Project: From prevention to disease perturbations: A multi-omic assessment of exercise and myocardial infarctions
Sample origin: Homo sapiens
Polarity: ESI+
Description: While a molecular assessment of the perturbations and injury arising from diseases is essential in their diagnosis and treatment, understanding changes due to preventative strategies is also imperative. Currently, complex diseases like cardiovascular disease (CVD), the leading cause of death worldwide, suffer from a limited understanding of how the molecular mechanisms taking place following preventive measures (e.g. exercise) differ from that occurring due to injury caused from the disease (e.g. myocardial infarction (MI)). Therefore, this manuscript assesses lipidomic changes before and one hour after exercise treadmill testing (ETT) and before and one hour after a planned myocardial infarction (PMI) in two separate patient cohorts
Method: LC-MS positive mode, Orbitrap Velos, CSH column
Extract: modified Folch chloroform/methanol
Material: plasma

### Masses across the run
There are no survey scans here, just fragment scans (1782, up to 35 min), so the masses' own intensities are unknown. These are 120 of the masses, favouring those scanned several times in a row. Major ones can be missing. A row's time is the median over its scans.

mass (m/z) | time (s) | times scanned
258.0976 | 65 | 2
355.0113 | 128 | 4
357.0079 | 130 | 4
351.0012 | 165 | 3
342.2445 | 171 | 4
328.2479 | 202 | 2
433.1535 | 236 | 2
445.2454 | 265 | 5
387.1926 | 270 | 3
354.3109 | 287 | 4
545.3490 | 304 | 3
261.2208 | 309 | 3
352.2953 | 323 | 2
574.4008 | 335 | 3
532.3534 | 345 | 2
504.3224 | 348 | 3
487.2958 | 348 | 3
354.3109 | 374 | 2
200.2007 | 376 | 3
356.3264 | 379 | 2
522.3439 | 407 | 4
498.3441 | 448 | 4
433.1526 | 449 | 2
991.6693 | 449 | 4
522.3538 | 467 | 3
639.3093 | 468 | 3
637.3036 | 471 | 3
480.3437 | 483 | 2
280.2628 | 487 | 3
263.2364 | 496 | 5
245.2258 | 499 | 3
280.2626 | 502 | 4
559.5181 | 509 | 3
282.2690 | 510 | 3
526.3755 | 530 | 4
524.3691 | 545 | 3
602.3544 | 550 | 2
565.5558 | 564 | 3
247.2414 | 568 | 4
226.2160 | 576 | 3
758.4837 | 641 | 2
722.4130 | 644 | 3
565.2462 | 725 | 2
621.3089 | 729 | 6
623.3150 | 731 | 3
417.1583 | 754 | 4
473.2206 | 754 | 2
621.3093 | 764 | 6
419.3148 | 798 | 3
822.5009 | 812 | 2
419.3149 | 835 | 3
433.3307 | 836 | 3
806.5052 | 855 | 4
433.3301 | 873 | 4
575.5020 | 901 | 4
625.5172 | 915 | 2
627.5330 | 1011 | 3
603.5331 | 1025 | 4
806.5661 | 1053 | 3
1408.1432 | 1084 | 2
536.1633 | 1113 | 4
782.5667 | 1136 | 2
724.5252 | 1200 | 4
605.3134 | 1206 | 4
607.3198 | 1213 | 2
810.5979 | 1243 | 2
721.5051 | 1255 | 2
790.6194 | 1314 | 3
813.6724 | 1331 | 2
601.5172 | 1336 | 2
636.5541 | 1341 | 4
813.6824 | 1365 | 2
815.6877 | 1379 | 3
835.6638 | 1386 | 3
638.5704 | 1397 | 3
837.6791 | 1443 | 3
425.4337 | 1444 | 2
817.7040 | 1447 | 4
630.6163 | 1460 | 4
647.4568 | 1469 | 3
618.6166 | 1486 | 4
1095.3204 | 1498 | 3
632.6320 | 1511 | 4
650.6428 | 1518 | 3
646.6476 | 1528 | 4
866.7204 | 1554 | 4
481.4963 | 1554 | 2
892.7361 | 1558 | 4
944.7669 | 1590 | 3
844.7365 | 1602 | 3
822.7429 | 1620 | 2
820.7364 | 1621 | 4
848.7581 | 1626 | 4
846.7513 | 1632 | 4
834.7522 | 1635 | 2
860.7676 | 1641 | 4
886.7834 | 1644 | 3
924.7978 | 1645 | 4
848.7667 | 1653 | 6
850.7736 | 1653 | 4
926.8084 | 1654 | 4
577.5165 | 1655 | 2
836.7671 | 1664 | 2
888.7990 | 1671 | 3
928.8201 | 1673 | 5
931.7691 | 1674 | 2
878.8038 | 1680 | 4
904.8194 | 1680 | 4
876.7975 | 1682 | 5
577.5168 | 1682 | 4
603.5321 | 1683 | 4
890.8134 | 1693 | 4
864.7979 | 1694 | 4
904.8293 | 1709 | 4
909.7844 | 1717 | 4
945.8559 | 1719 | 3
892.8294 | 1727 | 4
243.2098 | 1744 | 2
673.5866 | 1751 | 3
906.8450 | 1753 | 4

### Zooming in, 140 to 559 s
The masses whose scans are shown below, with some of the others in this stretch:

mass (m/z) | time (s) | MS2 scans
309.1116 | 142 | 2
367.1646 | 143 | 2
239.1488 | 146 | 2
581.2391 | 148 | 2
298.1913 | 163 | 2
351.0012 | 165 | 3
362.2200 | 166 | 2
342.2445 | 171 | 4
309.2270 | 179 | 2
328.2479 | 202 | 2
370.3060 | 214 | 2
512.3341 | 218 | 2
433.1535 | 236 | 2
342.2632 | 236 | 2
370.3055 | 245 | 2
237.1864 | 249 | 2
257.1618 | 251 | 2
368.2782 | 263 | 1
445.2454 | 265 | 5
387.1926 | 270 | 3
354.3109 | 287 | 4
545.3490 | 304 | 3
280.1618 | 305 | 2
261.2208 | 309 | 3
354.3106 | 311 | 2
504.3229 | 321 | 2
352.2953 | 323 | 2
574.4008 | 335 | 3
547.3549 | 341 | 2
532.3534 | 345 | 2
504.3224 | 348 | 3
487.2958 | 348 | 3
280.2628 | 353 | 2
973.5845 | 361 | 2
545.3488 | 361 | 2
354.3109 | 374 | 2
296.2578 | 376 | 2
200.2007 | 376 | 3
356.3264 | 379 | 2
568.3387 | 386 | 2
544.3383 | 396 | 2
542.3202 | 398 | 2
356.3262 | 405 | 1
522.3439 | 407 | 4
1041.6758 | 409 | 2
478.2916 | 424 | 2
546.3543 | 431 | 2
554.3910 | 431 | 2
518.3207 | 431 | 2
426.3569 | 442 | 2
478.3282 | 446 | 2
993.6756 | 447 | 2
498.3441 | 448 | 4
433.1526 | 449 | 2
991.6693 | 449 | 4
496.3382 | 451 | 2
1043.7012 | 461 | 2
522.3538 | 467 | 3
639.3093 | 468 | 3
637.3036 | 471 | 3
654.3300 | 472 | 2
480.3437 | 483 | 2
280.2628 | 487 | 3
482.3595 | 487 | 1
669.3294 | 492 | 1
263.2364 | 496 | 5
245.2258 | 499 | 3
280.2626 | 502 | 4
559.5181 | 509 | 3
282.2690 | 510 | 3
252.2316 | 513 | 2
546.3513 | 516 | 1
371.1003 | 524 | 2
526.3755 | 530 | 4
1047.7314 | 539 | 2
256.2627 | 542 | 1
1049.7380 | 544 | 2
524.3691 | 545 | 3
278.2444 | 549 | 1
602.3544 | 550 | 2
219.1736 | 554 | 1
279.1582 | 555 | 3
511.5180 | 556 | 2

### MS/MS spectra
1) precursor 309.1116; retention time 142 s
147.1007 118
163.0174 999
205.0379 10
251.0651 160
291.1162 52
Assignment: Best ion formula, uncertain: C19H17O4+.

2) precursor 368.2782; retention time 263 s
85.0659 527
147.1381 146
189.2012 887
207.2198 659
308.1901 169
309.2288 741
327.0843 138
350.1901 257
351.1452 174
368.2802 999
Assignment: Best ion formula, uncertain: C21H38NO4+.

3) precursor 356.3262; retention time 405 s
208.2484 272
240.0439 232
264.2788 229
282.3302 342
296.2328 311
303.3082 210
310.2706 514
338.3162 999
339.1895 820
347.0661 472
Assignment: Neutral losses: H2O to 338.3162.

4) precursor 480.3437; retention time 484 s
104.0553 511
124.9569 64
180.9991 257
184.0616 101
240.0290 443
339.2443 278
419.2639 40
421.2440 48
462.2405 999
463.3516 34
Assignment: Ion formula C24H51NO6P+; adduct and structure open. This scan alone may not settle the call.

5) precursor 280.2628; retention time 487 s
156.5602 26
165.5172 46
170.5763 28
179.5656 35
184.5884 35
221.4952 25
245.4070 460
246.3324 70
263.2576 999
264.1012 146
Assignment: Ion formula C18H34NO+; adduct and structure open. Some main peaks are unassigned, so the spectrum may be mixed.

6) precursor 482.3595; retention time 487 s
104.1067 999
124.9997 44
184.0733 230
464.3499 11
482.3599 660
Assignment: Probably LPC O-16:0, C24H52NO6P, as [M+H]+.
Annotated peaks: 482.3599 precursor; 184.0733 C5H15NO4P+; 124.9997 C2H6O4P+; 104.1067 C5H14NO+

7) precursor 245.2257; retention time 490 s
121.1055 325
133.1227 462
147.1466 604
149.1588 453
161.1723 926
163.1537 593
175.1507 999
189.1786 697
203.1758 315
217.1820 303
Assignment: Best ion formula, uncertain: C18H29+. May be an in-source fragment. Some main peaks are unassigned, so the spectrum may be mixed.

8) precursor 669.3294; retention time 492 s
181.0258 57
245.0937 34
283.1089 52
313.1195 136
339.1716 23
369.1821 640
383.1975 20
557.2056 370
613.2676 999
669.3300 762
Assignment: Candidate ion formulas, none certain: C34H55O9P2+ 0.26; C41H46N2NaO5+ 0.20. Neutral losses: C4H8 to 613.2676.

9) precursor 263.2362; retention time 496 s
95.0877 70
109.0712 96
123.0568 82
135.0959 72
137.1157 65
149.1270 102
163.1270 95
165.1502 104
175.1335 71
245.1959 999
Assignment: Ion formula C18H31O+; adduct and structure open. This scan alone may not settle the call. Some main peaks are unassigned, so the spectrum may be mixed.

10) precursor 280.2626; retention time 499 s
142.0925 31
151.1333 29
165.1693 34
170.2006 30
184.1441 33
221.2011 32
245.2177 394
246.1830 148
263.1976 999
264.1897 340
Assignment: Best ion formula, uncertain: C18H34NO+. Some main peaks are unassigned, so the spectrum may be mixed.

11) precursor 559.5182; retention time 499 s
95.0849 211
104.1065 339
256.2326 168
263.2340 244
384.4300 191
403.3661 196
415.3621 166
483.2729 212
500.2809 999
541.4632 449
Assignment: Best ion formula, uncertain: C36H67N2O2+. This scan alone may not settle the call.

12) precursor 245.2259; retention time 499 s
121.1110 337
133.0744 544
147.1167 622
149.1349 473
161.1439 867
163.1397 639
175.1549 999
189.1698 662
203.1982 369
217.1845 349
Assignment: Best ion formula, uncertain: C18H29+. May be an in-source fragment. Some main peaks are unassigned, so the spectrum may be mixed.

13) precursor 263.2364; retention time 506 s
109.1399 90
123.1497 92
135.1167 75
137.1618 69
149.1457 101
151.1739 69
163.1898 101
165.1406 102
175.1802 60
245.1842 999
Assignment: Ion formula C18H31O+; adduct and structure open. This scan alone may not settle the call. Some main peaks are unassigned, so the spectrum may be mixed.

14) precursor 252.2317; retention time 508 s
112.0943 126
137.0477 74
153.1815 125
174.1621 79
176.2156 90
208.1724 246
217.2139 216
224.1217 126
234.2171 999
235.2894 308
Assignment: Best ion formula, uncertain: C16H30NO+. This scan alone may not settle the call.

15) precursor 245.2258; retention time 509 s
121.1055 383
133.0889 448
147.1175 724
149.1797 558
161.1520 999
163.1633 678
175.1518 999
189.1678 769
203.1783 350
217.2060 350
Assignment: Best ion formula, uncertain: C18H29+. Some main peaks are unassigned, so the spectrum may be mixed.

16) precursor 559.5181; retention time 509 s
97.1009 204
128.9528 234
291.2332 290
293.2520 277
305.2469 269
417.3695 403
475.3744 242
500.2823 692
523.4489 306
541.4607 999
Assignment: Best ion formula, uncertain: C36H67N2O2+. This scan alone may not settle the call.

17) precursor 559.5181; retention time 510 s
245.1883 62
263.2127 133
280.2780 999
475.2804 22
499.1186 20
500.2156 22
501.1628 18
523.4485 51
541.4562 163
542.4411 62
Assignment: Best ion formula, uncertain: C36H67N2O2+. This scan alone may not settle the call.

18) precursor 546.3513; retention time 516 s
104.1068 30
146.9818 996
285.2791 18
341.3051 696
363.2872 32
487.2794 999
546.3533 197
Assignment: Probably LPC 18:0, C26H54NO7P, as [M+Na]+.
Annotated peaks: 546.3533 precursor; 487.2794 C23H45NaO7P+; 341.3051 C21H41O3+; 146.9818 C2H5NaO4P+

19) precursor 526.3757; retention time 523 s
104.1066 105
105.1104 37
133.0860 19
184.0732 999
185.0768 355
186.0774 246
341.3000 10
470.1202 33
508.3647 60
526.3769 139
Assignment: Ion formula C26H55NO7P+; adduct and structure open. Likely class: Glycerophospholipids. What was isolated is the M+2 isotope of that ion.

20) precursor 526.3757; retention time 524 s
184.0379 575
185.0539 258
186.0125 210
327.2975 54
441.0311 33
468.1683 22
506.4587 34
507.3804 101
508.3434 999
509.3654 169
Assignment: Best ion formula, uncertain: C26H55NO7P+. What was isolated is the M+2 isotope of that ion.

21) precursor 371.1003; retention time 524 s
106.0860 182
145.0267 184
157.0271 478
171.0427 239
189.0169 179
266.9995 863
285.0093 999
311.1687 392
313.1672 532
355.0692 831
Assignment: Low-mass fragments fit 106.0860 C4H12NO2+.

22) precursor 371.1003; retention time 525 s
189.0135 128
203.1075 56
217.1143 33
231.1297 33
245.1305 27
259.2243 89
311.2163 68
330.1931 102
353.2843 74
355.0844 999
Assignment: Reads as siloxane background ion. This scan alone may not settle the call.

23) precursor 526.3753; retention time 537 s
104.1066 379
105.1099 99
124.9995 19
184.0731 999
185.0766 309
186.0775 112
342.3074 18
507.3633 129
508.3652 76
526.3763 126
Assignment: Ion formula C26H55NO7P+; adduct and structure open. Likely class: Glycerophospholipids. What was isolated is the M+2 isotope of that ion.

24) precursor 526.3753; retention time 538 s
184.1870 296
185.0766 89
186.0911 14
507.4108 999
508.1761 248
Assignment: Best ion formula, uncertain: C26H55NO7P+. What was isolated is the M+2 isotope of that ion.

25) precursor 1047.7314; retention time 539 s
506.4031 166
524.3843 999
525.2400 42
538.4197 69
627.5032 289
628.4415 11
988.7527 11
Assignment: Ion formula C52H109N2O14P2+; adduct and structure open. This scan alone may not settle the call. Some main peaks are unassigned, so the spectrum may be mixed.

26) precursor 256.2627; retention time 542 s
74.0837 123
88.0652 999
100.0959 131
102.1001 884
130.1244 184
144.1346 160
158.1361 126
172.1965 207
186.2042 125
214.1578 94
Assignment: Best ion formula, uncertain: C16H34NO+. This scan alone may not settle the call.

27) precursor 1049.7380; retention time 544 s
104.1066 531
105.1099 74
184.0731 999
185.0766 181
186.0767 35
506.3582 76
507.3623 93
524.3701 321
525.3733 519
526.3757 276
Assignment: Best ion formula, uncertain: C52H109N2O14P2+. What was isolated is the M+2 isotope of that ion.

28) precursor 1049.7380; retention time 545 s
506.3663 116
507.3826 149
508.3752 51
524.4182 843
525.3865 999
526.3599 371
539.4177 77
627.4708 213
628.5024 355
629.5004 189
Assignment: Ion formula C52H109N2O14P2+; adduct and structure open. What was isolated is the M+2 isotope of that ion.

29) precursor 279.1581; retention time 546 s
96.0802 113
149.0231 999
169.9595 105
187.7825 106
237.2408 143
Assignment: C16H23O4+; most likely C16H22O4 as [M+H]+. No structure assigned. Likely class: Benzene and substituted derivatives.
Structure candidates for C16H22O4 [M+H]+, most likely first: Diisobutyl phthalate, CC(C)COC(=O)c1ccccc1C(=O)OCC(C)C 0.27; Octyl hydrogen phthalate, CCCCCCCCOC(=O)c1ccccc1C(=O)O 0.07; Dibutyl phthalate, CCCCOC(=O)c1ccccc1C(=O)OCCCC 0.06; MEHP, CCCCC(CC)COC(=O)c1ccccc1C(=O)O 0.05; 2-Methyl butyl propyl phthalate, CCCOC(=O)c1ccccc1C(=O)OCC(C)CC 0.03; other 0.52
Annotated peaks: 149.0231 C8H5O3+

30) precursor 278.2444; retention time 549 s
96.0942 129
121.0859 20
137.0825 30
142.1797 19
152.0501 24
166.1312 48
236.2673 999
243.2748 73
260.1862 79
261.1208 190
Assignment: Best ion formula, uncertain: C16H33NNaO+. This ion alone may not settle the call. Some main peaks are unassigned, so the spectrum may be mixed.

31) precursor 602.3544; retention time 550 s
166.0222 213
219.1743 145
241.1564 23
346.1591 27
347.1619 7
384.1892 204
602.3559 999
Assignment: [M+Na]+ of C34H49N3O5, probably Cn1c(=O)n(Cc2cc(C(C)(C)C)c(O)c(C(C)(C)C)c2)c(=O)n(Cc2cc(C(C)(C)C)c(O)c(C(C)(C)C)c2)c1=O. Likely class: Benzene and substituted derivatives.
Structure candidates for C34H49N3O5 [M+Na]+, most likely first: Cn1c(=O)n(Cc2cc(C(C)(C)C)c(O)c(C(C)(C)C)c2)c(=O)n(Cc2cc(C(C)(C)C)c(O)c(C(C)(C)C)c2)c1=O 0.77; other 0.23
Annotated peaks: 602.3559 precursor; 384.1892 C19H27N3NaO4+; 241.1564 C15H22NaO+; 219.1743 C15H23O+ (piece *Cc1cc(C(C)(C)C)c(O)c(C(C)(C)C)c1); 166.0222 C4H5N3NaO3+

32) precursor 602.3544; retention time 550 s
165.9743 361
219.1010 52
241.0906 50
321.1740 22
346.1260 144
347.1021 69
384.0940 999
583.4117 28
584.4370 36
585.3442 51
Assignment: Ion formula C34H49N3NaO5+; adduct and structure open. This scan alone may not settle the call.

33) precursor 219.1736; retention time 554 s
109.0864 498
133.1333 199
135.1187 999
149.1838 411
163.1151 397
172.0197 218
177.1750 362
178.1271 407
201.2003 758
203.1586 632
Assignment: Best ion formula, uncertain: C15H23O+. This scan alone may not settle the call. Some main peaks are unassigned, so the spectrum may be mixed.

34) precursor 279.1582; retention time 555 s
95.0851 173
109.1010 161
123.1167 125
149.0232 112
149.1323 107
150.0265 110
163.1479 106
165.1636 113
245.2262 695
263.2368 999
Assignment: C16H23O4+; most likely C16H22O4 as [M+H]+. No structure assigned. Some main peaks are unassigned, so the spectrum may be mixed.

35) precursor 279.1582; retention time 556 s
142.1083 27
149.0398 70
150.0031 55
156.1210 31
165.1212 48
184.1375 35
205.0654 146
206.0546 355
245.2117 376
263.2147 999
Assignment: Ion formula C16H23O4+; adduct and structure open. This scan alone may not settle the call. Some main peaks are unassigned, so the spectrum may be mixed.

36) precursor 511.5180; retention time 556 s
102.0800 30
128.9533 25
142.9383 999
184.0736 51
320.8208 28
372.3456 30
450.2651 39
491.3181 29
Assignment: Best ion formula, uncertain: C32H67N2O2+. This scan alone may not settle the call. Some main peaks are unassigned, so the spectrum may be mixed.

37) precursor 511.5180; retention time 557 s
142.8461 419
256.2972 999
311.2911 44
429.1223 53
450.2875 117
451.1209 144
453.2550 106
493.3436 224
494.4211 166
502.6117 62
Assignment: Best ion formula, uncertain: C32H67N2O2+. This scan alone may not settle the call. Some main peaks are unassigned, so the spectrum may be mixed.

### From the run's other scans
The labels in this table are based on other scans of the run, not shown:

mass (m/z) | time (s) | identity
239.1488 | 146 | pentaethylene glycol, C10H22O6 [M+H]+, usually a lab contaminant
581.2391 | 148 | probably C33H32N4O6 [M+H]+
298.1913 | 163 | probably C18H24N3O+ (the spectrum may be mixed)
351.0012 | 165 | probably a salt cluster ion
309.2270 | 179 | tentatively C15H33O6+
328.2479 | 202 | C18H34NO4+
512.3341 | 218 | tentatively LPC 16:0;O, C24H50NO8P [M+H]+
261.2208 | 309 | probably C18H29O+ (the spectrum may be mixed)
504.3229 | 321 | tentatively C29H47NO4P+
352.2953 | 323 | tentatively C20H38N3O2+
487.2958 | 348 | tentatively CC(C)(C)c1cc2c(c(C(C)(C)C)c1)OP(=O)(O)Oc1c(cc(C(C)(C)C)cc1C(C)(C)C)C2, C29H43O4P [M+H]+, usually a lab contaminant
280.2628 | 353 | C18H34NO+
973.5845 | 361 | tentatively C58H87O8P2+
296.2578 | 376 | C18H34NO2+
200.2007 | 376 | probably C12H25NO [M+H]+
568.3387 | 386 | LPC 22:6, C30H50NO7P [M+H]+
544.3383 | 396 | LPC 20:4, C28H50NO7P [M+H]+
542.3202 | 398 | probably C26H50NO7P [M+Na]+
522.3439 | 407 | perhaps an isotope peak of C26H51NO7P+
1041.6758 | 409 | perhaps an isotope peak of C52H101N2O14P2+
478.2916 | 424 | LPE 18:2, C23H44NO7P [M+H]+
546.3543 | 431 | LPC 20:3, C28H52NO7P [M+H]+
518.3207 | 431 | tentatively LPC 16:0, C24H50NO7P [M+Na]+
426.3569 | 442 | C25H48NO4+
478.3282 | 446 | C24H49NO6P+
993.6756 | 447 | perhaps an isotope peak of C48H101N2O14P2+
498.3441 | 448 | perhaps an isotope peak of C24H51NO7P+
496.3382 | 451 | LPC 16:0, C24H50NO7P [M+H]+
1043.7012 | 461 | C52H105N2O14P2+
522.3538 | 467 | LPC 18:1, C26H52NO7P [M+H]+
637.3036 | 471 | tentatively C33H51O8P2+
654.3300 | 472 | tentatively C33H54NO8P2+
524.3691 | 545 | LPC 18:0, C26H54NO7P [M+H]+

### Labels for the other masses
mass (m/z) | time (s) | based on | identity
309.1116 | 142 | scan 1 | tentatively C19H17O4+
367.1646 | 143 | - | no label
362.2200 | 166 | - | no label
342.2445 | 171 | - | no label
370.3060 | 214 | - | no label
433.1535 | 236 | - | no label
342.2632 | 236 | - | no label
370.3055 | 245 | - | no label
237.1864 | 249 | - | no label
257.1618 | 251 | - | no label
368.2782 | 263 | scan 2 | tentatively C21H38NO4+
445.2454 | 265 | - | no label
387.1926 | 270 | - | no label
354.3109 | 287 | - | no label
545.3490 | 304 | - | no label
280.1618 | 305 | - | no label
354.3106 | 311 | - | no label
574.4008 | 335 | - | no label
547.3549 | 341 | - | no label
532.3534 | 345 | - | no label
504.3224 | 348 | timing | probably [M+NH4]+ of the molecule that gives 487.2958 (C29H43O4P), usually a lab contaminant
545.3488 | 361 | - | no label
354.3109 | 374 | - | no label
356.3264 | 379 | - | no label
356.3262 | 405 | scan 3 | no label
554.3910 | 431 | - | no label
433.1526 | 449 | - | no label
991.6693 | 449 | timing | probably [2M+H]+ of the molecule that gives 496.3382 (LPC 16:0)
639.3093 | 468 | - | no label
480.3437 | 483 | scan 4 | probably C24H51NO6P+
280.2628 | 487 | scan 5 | probably C18H34NO+ (the spectrum may be mixed)
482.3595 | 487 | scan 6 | likely LPC O-16:0, C24H52NO6P [M+H]+
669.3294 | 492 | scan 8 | no label
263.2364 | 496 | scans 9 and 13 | probably C18H31O+ (the spectrum may be mixed)
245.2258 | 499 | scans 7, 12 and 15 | tentatively C18H29+ (the spectrum may be mixed)
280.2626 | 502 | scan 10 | tentatively C18H34NO+ (the spectrum may be mixed)
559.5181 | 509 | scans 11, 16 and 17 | tentatively C36H67N2O2+
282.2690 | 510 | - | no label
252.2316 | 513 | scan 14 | tentatively C16H30NO+
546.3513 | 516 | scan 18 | likely LPC 18:0, C26H54NO7P [M+Na]+
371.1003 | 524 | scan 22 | probably a siloxane background ion
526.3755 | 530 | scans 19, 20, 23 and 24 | perhaps an isotope peak of C26H55NO7P+
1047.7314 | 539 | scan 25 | probably C52H109N2O14P2+ (the spectrum may be mixed)
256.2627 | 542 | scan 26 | tentatively C16H34NO+
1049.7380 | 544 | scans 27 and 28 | perhaps an isotope peak of C52H109N2O14P2+
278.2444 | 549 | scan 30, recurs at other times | tentatively C16H33NNaO+ (the spectrum may be mixed) (perhaps background, or a peak's tail)
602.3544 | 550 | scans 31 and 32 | likely Cn1c(=O)n(Cc2cc(C(C)(C)C)c(O)c(C(C)(C)C)c2)c(=O)n(Cc2cc(C(C)(C)C)c(O)c(C(C)(C)C)c2)c1=O, C34H49N3O5 [M+Na]+, usually a lab contaminant
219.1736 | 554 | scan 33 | tentatively C15H23O+ (the spectrum may be mixed)
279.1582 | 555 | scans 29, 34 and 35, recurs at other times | probably C16H22O4 [M+H]+ (perhaps background, or a peak's tail)
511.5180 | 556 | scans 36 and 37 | tentatively C32H67N2O2+ (the spectrum may be mixed)

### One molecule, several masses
- At 348 s, 2 masses probably come from one molecule, tentatively CC(C)(C)c1cc2c(c(C(C)(C)C)c1)OP(=O)(O)Oc1c(cc(C(C)(C)C)cc1C(C)(C)C)C2 (C29H43O4P), usually a lab contaminant: 487.2958 [M+H]+ and 504.3224 [M+NH4]+.
- At 451 s, 2 masses probably come from one molecule, LPC 16:0 (C24H50NO7P): 496.3382 [M+H]+ and 991.6693 [2M+H]+.